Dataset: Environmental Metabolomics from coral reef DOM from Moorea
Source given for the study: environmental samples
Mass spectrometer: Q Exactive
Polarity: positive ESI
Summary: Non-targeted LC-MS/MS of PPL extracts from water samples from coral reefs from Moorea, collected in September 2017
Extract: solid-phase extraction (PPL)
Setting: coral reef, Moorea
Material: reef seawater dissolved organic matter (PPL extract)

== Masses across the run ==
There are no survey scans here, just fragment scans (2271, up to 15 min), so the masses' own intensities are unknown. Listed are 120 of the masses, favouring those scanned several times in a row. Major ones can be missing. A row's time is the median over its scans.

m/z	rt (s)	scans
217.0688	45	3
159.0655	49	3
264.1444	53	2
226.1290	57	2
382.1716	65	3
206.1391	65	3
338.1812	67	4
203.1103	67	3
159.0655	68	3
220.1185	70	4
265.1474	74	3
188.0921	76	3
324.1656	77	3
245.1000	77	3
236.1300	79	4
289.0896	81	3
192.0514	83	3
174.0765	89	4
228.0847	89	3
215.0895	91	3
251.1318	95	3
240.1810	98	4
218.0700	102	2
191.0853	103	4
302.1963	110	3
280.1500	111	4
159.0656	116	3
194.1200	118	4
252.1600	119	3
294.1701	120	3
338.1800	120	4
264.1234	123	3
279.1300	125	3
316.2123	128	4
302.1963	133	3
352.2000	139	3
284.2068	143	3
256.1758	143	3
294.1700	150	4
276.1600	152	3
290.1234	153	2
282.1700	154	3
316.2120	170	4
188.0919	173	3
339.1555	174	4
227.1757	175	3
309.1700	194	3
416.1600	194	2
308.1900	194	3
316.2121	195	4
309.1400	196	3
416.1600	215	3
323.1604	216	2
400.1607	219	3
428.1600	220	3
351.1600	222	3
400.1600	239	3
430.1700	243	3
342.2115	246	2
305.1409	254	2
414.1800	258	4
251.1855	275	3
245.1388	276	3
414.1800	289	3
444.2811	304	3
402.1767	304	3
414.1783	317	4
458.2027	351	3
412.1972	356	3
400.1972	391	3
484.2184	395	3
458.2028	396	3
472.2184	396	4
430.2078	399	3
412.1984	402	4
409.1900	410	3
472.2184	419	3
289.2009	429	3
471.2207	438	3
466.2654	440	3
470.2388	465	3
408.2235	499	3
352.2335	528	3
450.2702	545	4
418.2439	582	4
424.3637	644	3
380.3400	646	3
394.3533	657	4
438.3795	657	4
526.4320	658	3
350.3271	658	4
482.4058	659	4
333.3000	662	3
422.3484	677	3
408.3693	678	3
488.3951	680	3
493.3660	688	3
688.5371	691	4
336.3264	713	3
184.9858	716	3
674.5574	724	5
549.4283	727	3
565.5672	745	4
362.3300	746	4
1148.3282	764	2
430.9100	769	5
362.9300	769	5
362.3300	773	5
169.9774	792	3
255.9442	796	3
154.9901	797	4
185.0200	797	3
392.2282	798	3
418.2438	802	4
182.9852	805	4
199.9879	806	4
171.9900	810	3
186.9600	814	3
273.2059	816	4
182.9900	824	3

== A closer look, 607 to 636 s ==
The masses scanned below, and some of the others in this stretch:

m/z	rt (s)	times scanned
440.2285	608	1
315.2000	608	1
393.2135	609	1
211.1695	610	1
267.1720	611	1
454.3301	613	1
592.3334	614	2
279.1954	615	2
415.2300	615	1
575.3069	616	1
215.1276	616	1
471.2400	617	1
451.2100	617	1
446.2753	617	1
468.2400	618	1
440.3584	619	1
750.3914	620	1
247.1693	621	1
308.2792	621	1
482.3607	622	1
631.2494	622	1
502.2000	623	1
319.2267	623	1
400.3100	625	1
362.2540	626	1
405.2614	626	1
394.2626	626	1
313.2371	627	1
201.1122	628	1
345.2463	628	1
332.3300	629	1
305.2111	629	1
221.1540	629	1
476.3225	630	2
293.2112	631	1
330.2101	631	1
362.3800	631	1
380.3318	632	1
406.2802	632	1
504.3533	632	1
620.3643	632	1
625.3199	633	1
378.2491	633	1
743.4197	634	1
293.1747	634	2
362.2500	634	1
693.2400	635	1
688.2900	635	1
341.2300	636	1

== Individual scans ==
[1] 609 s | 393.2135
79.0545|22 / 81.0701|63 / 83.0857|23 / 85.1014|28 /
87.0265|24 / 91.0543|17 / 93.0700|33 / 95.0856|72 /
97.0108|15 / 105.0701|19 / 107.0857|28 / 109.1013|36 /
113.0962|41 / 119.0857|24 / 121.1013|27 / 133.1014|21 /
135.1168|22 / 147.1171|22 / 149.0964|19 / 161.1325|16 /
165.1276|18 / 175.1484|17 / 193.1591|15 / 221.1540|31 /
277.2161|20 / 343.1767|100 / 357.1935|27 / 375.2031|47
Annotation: Neutral losses: H2O to 375.2031, 2 H2O to 357.1935. Candidate ion formulas, none certain: C19H29N4O5+, score 0.85. If right, neutral C19H28N4O5, [M+H]+. If C19H29N4O5+: fragments: 375.2031 C19H27N4O4+, 357.1935 C19H25N4O3+, 343.1767 C18H23N4O3+, 221.1540 C14H21O2+, 193.1591 C13H21O+, 175.1484 C13H19+, 165.1276 C11H17O+, 161.1325 C12H17+, 149.0964 C10H13O+, 147.1171 C11H15+, 135.1168 C10H15+, 133.1014 C10H13+, 121.1013 C9H13+, 119.0857 C9H11+, 113.0962 C7H13O+, 109.1013 C8H13+, 107.0857 C8H11+, 105.0701 C8H9+, 95.0856 C7H11+, 93.0700 C7H9+, 91.0543 C7H7+, 85.1014 C6H13+, 83.0857 C6H11+, 81.0701 C6H9+, 79.0545 C6H7+. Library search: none.

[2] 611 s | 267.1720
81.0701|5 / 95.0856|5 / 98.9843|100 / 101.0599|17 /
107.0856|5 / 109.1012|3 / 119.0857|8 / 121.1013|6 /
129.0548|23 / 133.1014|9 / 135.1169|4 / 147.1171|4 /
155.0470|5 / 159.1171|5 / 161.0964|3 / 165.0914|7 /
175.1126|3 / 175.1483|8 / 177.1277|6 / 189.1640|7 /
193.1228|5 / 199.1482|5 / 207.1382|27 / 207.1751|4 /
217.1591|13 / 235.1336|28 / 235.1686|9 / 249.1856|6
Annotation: Likely formula C12H27O4P ([M+H]+, ion C12H28O4P+).

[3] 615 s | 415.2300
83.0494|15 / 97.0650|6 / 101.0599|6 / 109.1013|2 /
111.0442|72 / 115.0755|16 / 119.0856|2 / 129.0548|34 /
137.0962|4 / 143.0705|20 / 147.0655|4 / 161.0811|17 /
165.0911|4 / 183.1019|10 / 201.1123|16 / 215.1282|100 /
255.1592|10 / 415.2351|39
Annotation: Small ions: 161.0811 C7H13O4+, 143.0705 C7H11O3+, 129.0548 C6H9O3+, 115.0755 C6H11O2+, 111.0442 C6H7O2+, 101.0599 C5H9O2+, 97.0650 C6H9O+, 83.0494 C5H7O+. Candidate ion formulas, none certain: C19H36NaO8+, score 0.15. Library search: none.

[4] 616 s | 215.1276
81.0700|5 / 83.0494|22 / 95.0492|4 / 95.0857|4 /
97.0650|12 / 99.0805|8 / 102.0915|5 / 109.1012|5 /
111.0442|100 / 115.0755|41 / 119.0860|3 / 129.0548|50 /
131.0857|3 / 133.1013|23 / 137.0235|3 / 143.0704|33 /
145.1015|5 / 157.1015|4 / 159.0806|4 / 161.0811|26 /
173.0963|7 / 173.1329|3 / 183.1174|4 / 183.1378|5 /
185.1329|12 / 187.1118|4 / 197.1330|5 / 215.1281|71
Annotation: The ion is C11H19O4+. (p = 1.00).
Fragment ions: 81.0700: C6H9+; 83.0494: C5H7O+; 97.0650: C6H9O+; 99.0805: C6H11O+; 109.1012: C8H13+; 111.0442: C6H7O2+; 115.0755: C6H11O2+; 129.0548: C6H9O3+; 133.1013: C10H13+; 143.0704: C7H11O3+; 161.0811: C7H13O4+; 215.1281: precursor

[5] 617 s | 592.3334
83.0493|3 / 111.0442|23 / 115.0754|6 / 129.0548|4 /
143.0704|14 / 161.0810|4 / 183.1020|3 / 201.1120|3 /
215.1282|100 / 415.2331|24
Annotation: Likely formula C28H46O12 ([M+NH4]+, ion C28H50NO12+). (p = 0.98).
Fragment ions: 111.0442: C6H7O2+; 115.0754: C6H11O2+; 129.0548: C6H9O3+; 143.0704: C7H11O3+; 161.0810: C7H13O4+; 215.1282: C11H19O4+; 415.2331: C21H35O8+

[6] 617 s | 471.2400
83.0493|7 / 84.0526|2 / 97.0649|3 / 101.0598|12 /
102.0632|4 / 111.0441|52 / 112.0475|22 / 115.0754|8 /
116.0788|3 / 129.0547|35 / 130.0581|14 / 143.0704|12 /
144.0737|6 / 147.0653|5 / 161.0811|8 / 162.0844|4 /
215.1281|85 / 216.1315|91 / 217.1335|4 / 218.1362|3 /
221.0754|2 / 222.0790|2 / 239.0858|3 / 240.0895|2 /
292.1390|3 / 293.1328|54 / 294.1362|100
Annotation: Small ions: 161.0811 C7H13O4+, 143.0704 C7H11O3+, 129.0547 C6H9O3+, 115.0754 C6H11O2+, 111.0441 C6H7O2+, 101.0598 C5H9O2+, 83.0493 C5H7O+. No confident formula. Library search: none.

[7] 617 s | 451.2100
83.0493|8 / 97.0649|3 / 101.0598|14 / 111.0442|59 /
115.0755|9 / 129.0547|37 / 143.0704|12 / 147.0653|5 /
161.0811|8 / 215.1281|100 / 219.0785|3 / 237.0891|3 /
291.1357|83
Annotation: Ion formula probably C21H36ClO8+. This ion alone may not settle the call. (p = 0.65).
Fragment ions: 83.0493: C5H7O+; 101.0598: C5H9O2+; 111.0442: C6H7O2+; 115.0755: C6H11O2+; 129.0547: C6H9O3+; 143.0704: C7H11O3+; 147.0653: C6H11O4+; 161.0811: C7H13O4+; 215.1281: C11H19O4+; 291.1357: C14H24ClO4+

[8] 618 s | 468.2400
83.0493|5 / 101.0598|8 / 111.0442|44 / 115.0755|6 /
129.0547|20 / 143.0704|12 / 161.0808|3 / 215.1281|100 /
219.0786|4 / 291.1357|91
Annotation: Small ions: 143.0704 C7H11O3+, 129.0547 C6H9O3+, 115.0755 C6H11O2+, 111.0442 C6H7O2+, 101.0598 C5H9O2+, 83.0493 C5H7O+. No confident formula. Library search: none.

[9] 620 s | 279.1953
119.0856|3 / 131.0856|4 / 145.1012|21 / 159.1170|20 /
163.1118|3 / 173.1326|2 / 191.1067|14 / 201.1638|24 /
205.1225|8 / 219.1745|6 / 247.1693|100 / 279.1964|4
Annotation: The ion is C17H27O3+. (p = 1.00).
Fragment ions: 145.1012: C11H13+; 159.1170: C12H15+; 191.1067: C12H15O2+; 201.1638: C15H21+; 205.1225: C13H17O2+; 219.1745: C15H23O+; 247.1693: C16H23O2+; 279.1964: precursor

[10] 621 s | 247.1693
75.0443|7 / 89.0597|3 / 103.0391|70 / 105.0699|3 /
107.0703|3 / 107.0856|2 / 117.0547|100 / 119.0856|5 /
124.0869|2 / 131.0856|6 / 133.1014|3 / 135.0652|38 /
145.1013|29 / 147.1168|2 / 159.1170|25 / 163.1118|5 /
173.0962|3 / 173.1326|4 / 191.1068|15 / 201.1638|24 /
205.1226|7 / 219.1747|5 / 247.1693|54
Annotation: The ion is C16H23O2+. A better scan would help confirm this. Some main peaks are unassigned, so the spectrum may be mixed.

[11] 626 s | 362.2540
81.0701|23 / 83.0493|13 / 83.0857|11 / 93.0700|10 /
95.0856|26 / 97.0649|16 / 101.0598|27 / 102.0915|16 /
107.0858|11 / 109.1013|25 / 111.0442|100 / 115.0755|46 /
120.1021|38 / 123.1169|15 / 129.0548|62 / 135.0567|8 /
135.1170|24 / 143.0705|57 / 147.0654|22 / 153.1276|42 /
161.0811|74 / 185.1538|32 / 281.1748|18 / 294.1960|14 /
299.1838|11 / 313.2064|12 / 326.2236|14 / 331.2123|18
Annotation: The ion is C18H36NO6+. (p = 1.00). Likely class: Fatty Acyls.
Fragment ions: 81.0701: C6H9+; 83.0493: C5H7O+; 83.0857: C6H11+; 93.0700: C7H9+; 95.0856: C7H11+; 97.0649: C6H9O+; 101.0598: C5H9O2+; 107.0858: C8H11+; 109.1013: C8H13+; 111.0442: C6H7O2+; 115.0755: C6H11O2+; 123.1169: C9H15+; 129.0548: C6H9O3+; 135.1170: C10H15+; 143.0705: C7H11O3+; 147.0654: C6H11O4+; 153.1276: C10H17O+; 161.0811: C7H13O4+; 185.1538: C11H21O2+; 281.1748: C16H25O4+; 331.2123: C17H31O6+

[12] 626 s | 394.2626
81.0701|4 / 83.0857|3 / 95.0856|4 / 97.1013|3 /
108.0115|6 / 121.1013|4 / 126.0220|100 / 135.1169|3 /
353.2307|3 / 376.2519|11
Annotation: Likely formula C19H39NO5S ([M+H]+, ion C19H40NO5S+). (p = 0.99).
Fragment ions: 108.0115: C2H6NO2S+; 126.0220: C2H8NO3S+; 376.2519: C19H38NO4S+

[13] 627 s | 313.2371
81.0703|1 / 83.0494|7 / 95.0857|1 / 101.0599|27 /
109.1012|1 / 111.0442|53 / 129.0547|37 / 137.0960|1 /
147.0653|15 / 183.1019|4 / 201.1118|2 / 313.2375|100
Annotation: The ion is C18H33O4+. (p = 1.00). Likely class: Fatty Acyls.
Fragment ions: 83.0494: C5H7O+; 101.0599: C5H9O2+; 111.0442: C6H7O2+; 129.0547: C6H9O3+; 147.0653: C6H11O4+; 183.1019: C10H15O3+; 313.2375: precursor

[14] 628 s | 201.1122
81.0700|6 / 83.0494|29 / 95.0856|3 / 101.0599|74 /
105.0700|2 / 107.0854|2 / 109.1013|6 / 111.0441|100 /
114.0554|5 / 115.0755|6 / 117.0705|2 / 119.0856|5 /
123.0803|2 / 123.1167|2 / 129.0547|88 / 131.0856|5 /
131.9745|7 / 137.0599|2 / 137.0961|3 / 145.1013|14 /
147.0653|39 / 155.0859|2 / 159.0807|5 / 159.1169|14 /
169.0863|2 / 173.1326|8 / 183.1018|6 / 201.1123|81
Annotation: The ion is C10H17O4+. (p = 1.00).
Fragment ions: 81.0700: C6H9+; 83.0494: C5H7O+; 101.0599: C5H9O2+; 109.1013: C8H13+; 111.0441: C6H7O2+; 115.0755: C6H11O2+; 119.0856: C9H11+; 129.0547: C6H9O3+; 147.0653: C6H11O4+; 183.1018: C10H15O3+; 201.1123: precursor

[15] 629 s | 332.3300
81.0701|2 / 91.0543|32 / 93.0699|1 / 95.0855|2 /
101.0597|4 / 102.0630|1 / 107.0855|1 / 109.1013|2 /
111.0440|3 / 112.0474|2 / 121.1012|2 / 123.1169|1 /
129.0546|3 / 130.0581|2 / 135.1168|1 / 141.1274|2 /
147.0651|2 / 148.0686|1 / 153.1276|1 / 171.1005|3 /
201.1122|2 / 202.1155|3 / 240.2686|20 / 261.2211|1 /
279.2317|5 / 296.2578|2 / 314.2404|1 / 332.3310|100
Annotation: Benzyl-dimethyl-tetradecylammonium, CCCCCCCCCCCCCC[N+](C)(C)Cc1ccccc1 or a close isomer (C23H42N, [M]+). (p = 0.92). Likely class: Benzene and substituted derivatives.
Fragment ions: 81.0701: C6H9+; 91.0543: C7H7+; 95.0855: C7H11+; 109.1013: C8H13+; 121.1012: C9H13+; 135.1168: C10H15+; 240.2686: C16H34N+; 332.3310: precursor

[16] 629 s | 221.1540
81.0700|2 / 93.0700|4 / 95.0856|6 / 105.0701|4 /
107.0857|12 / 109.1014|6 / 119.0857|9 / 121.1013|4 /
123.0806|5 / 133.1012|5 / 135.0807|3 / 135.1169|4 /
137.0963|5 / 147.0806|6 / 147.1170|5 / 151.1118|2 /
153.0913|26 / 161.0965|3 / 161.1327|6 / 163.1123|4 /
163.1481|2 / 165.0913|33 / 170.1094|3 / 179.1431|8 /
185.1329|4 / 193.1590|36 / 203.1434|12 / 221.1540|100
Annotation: Likely formula C14H20O2 ([M+H]+, ion C14H21O2+). (p = 0.95).
Fragment ions: 81.0700: C6H9+; 93.0700: C7H9+; 95.0856: C7H11+; 105.0701: C8H9+; 107.0857: C8H11+; 109.1014: C8H13+; 119.0857: C9H11+; 121.1013: C9H13+; 123.0806: C8H11O+; 133.1012: C10H13+; 135.0807: C9H11O+; 135.1169: C10H15+; 137.0963: C9H13O+; 147.0806: C10H11O+; 147.1170: C11H15+; 151.1118: C10H15O+; 153.0913: C9H13O2+; 161.0965: C11H13O+; 161.1327: C12H17+; 163.1123: C11H15O+; 163.1481: C12H19+; 165.0913: C10H13O2+; 179.1431: C12H19O+; 185.1329: C14H17+; 193.1590: C13H21O+; 203.1434: C14H19O+; 221.1540: precursor

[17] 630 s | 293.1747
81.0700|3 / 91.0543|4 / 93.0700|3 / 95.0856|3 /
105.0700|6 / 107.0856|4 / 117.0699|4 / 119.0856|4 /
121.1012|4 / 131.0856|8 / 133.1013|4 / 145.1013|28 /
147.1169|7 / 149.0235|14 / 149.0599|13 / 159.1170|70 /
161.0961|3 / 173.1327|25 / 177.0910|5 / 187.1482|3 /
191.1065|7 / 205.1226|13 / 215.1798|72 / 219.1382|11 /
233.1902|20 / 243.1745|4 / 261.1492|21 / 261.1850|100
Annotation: The ion is C17H25O4+. (p = 1.00).
Fragment ions: 91.0543: C7H7+; 105.0700: C8H9+; 107.0856: C8H11+; 131.0856: C10H11+; 133.1013: C10H13+; 145.1013: C11H13+; 147.1169: C11H15+; 149.0235: C8H5O3+; 149.0599: C9H9O2+; 159.1170: C12H15+; 173.1327: C13H17+; 177.0910: C11H13O2+; 191.1065: C12H15O2+; 205.1226: C13H17O2+; 215.1798: C16H23+; 219.1382: C14H19O2+; 261.1492: C16H21O3+

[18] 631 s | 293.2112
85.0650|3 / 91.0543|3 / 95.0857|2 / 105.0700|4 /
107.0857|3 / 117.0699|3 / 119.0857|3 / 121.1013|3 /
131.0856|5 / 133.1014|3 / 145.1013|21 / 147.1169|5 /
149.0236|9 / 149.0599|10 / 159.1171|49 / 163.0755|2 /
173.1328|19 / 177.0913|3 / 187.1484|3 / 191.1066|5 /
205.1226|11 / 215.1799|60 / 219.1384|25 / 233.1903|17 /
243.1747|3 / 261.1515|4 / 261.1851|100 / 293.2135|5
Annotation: The ion is C18H29O3+. (p = 0.99).
Fragment ions: 105.0700: C8H9+; 131.0856: C10H11+; 145.1013: C11H13+; 147.1169: C11H15+; 149.0599: C9H9O2+; 159.1171: C12H15+; 173.1328: C13H17+; 191.1066: C12H15O2+; 205.1226: C13H17O2+; 215.1799: C16H23+; 219.1384: C14H19O2+; 233.1903: C16H25O+; 261.1851: C17H25O2+; 293.2135: precursor

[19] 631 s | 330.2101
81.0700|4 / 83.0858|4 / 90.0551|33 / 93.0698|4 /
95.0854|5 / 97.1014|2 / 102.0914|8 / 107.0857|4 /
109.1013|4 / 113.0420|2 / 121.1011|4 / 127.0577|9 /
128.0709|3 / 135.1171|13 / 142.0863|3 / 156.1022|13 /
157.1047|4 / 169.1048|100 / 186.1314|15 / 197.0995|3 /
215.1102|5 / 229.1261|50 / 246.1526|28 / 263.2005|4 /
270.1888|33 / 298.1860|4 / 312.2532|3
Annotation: Likely formula C17H31NO3S ([M+H]+, ion C17H32NO3S+). (p = 0.93).
Fragment ions: 90.0551: C3H8NO2+; 93.0698: C7H9+; 95.0854: C7H11+; 102.0914: C5H12NO+; 127.0577: C7H11S+; 135.1171: C10H15+; 156.1022: C8H14NO2+; 169.1048: C10H17S+; 186.1314: C10H20NS+; 215.1102: C11H19O2S+; 229.1261: C12H21O2S+; 246.1526: C12H24NO2S+; 270.1888: C15H28NOS+

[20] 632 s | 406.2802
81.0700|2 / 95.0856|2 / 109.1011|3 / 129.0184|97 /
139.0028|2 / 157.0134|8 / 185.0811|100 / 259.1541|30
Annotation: Likely formula C20H36O7 ([M+NH4]+, ion C20H40NO7+). (p = 0.99).
Fragment ions: 129.0184: C5H5O4+; 157.0134: C6H5O5+; 185.0811: C9H13O4+; 259.1541: C13H23O5+
Ranked candidates for C20H36O7 [M+NH4]+: 28% CCCCCCOC(=O)C(O)(CC(=O)OCCCC)CC(=O)OCCCC; 15% CCCCCCOC(=O)CC(O)(CC(=O)OCCCC)C(=O)OCCCC (in silico); 4% tributyl 2-ethoxypropane-1,2,3-tricarboxylate, CCCCOC(=O)CC(CC(=O)OCCCC)(OCC)C(=O)OCCCC; 53% not listed

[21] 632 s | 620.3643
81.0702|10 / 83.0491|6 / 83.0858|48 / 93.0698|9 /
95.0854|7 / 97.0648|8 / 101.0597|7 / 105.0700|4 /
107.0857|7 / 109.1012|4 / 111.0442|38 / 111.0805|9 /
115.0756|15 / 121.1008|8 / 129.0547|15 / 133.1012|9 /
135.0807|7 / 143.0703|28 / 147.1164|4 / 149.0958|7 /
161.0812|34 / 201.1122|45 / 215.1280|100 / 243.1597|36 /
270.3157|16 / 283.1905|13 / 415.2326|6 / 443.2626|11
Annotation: Likely formula C30H50O12 ([M+NH4]+, ion C30H54NO12+). (p = 0.99).
Fragment ions: 81.0702: C6H9+; 83.0491: C5H7O+; 83.0858: C6H11+; 93.0698: C7H9+; 95.0854: C7H11+; 97.0648: C6H9O+; 101.0597: C5H9O2+; 105.0700: C8H9+; 107.0857: C8H11+; 111.0442: C6H7O2+; 111.0805: C7H11O+; 115.0756: C6H11O2+; 121.1008: C9H13+; 129.0547: C6H9O3+; 133.1012: C10H13+; 135.0807: C9H11O+; 143.0703: C7H11O3+; 149.0958: C10H13O+; 161.0812: C7H13O4+; 201.1122: C10H17O4+; 215.1280: C11H19O4+; 243.1597: C13H23O4+; 270.3157: C18H40N+; 283.1905: C16H27O4+; 415.2326: C21H35O8+

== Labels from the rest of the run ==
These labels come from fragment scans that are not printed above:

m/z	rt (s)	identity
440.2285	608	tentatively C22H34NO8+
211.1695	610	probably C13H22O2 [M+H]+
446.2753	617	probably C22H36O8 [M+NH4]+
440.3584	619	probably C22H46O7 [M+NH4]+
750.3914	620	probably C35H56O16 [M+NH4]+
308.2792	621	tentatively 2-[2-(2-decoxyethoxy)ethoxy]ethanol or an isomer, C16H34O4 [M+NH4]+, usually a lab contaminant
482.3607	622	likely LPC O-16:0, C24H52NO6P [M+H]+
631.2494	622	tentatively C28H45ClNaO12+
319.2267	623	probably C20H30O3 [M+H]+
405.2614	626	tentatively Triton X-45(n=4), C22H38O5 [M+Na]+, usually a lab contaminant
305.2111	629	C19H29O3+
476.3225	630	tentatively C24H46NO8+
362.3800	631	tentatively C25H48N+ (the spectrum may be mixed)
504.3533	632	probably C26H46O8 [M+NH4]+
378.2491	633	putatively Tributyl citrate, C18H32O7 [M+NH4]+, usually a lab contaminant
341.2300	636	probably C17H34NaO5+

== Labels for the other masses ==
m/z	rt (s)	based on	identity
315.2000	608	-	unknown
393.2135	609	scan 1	unknown
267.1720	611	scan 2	probably C12H27O4P [M+H]+
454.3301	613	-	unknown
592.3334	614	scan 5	probably C28H46O12 [M+NH4]+
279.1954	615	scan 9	C17H27O3+
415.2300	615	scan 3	unknown
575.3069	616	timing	probably [M+H]+ of the molecule that gives 592.3334 (C28H46O12)
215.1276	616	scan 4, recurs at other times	C11H19O4+ (perhaps background, or a peak's tail)
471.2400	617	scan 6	unknown
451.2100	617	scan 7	tentatively C21H36ClO8+
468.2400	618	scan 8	unknown
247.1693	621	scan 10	probably C16H23O2+ (the spectrum may be mixed)
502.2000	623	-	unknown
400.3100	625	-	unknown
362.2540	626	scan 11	C18H36NO6+
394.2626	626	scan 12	probably C19H39NO5S [M+H]+
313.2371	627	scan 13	C18H33O4+
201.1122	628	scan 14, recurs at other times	C10H17O4+ (perhaps background, or a peak's tail)
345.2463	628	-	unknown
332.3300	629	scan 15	Benzyl-dimethyl-tetradecylammonium or an isomer, C23H42N [M]+, usually a lab contaminant
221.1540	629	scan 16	probably C14H20O2 [M+H]+
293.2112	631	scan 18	C18H29O3+
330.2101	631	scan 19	probably C17H31NO3S [M+H]+
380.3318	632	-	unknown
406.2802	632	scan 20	probably C20H36O7 [M+NH4]+
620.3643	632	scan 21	probably C30H50O12 [M+NH4]+
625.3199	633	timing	probably [M+Na]+ of the molecule that gives 620.3643 (C30H50O12)
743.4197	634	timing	probably [2M+Na]+ of the molecule that gives 378.2491 (putatively Tributyl citrate), usually a lab contaminant
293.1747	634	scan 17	C17H25O4+
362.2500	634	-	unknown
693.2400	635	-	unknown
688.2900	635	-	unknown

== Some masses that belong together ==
- At 614 s, 2 masses probably come from one molecule, C28H46O12: 592.3334 [M+NH4]+ and 575.3069 [M+H]+.
- At 632 s, 2 masses probably come from one molecule, C30H50O12: 620.3643 [M+NH4]+ and 625.3199 [M+Na]+.
- At 633 s, 2 masses probably come from one molecule, putatively Tributyl citrate (C18H32O7), usually a lab contaminant: 378.2491 [M+NH4]+ and 743.4197 [2M+Na]+.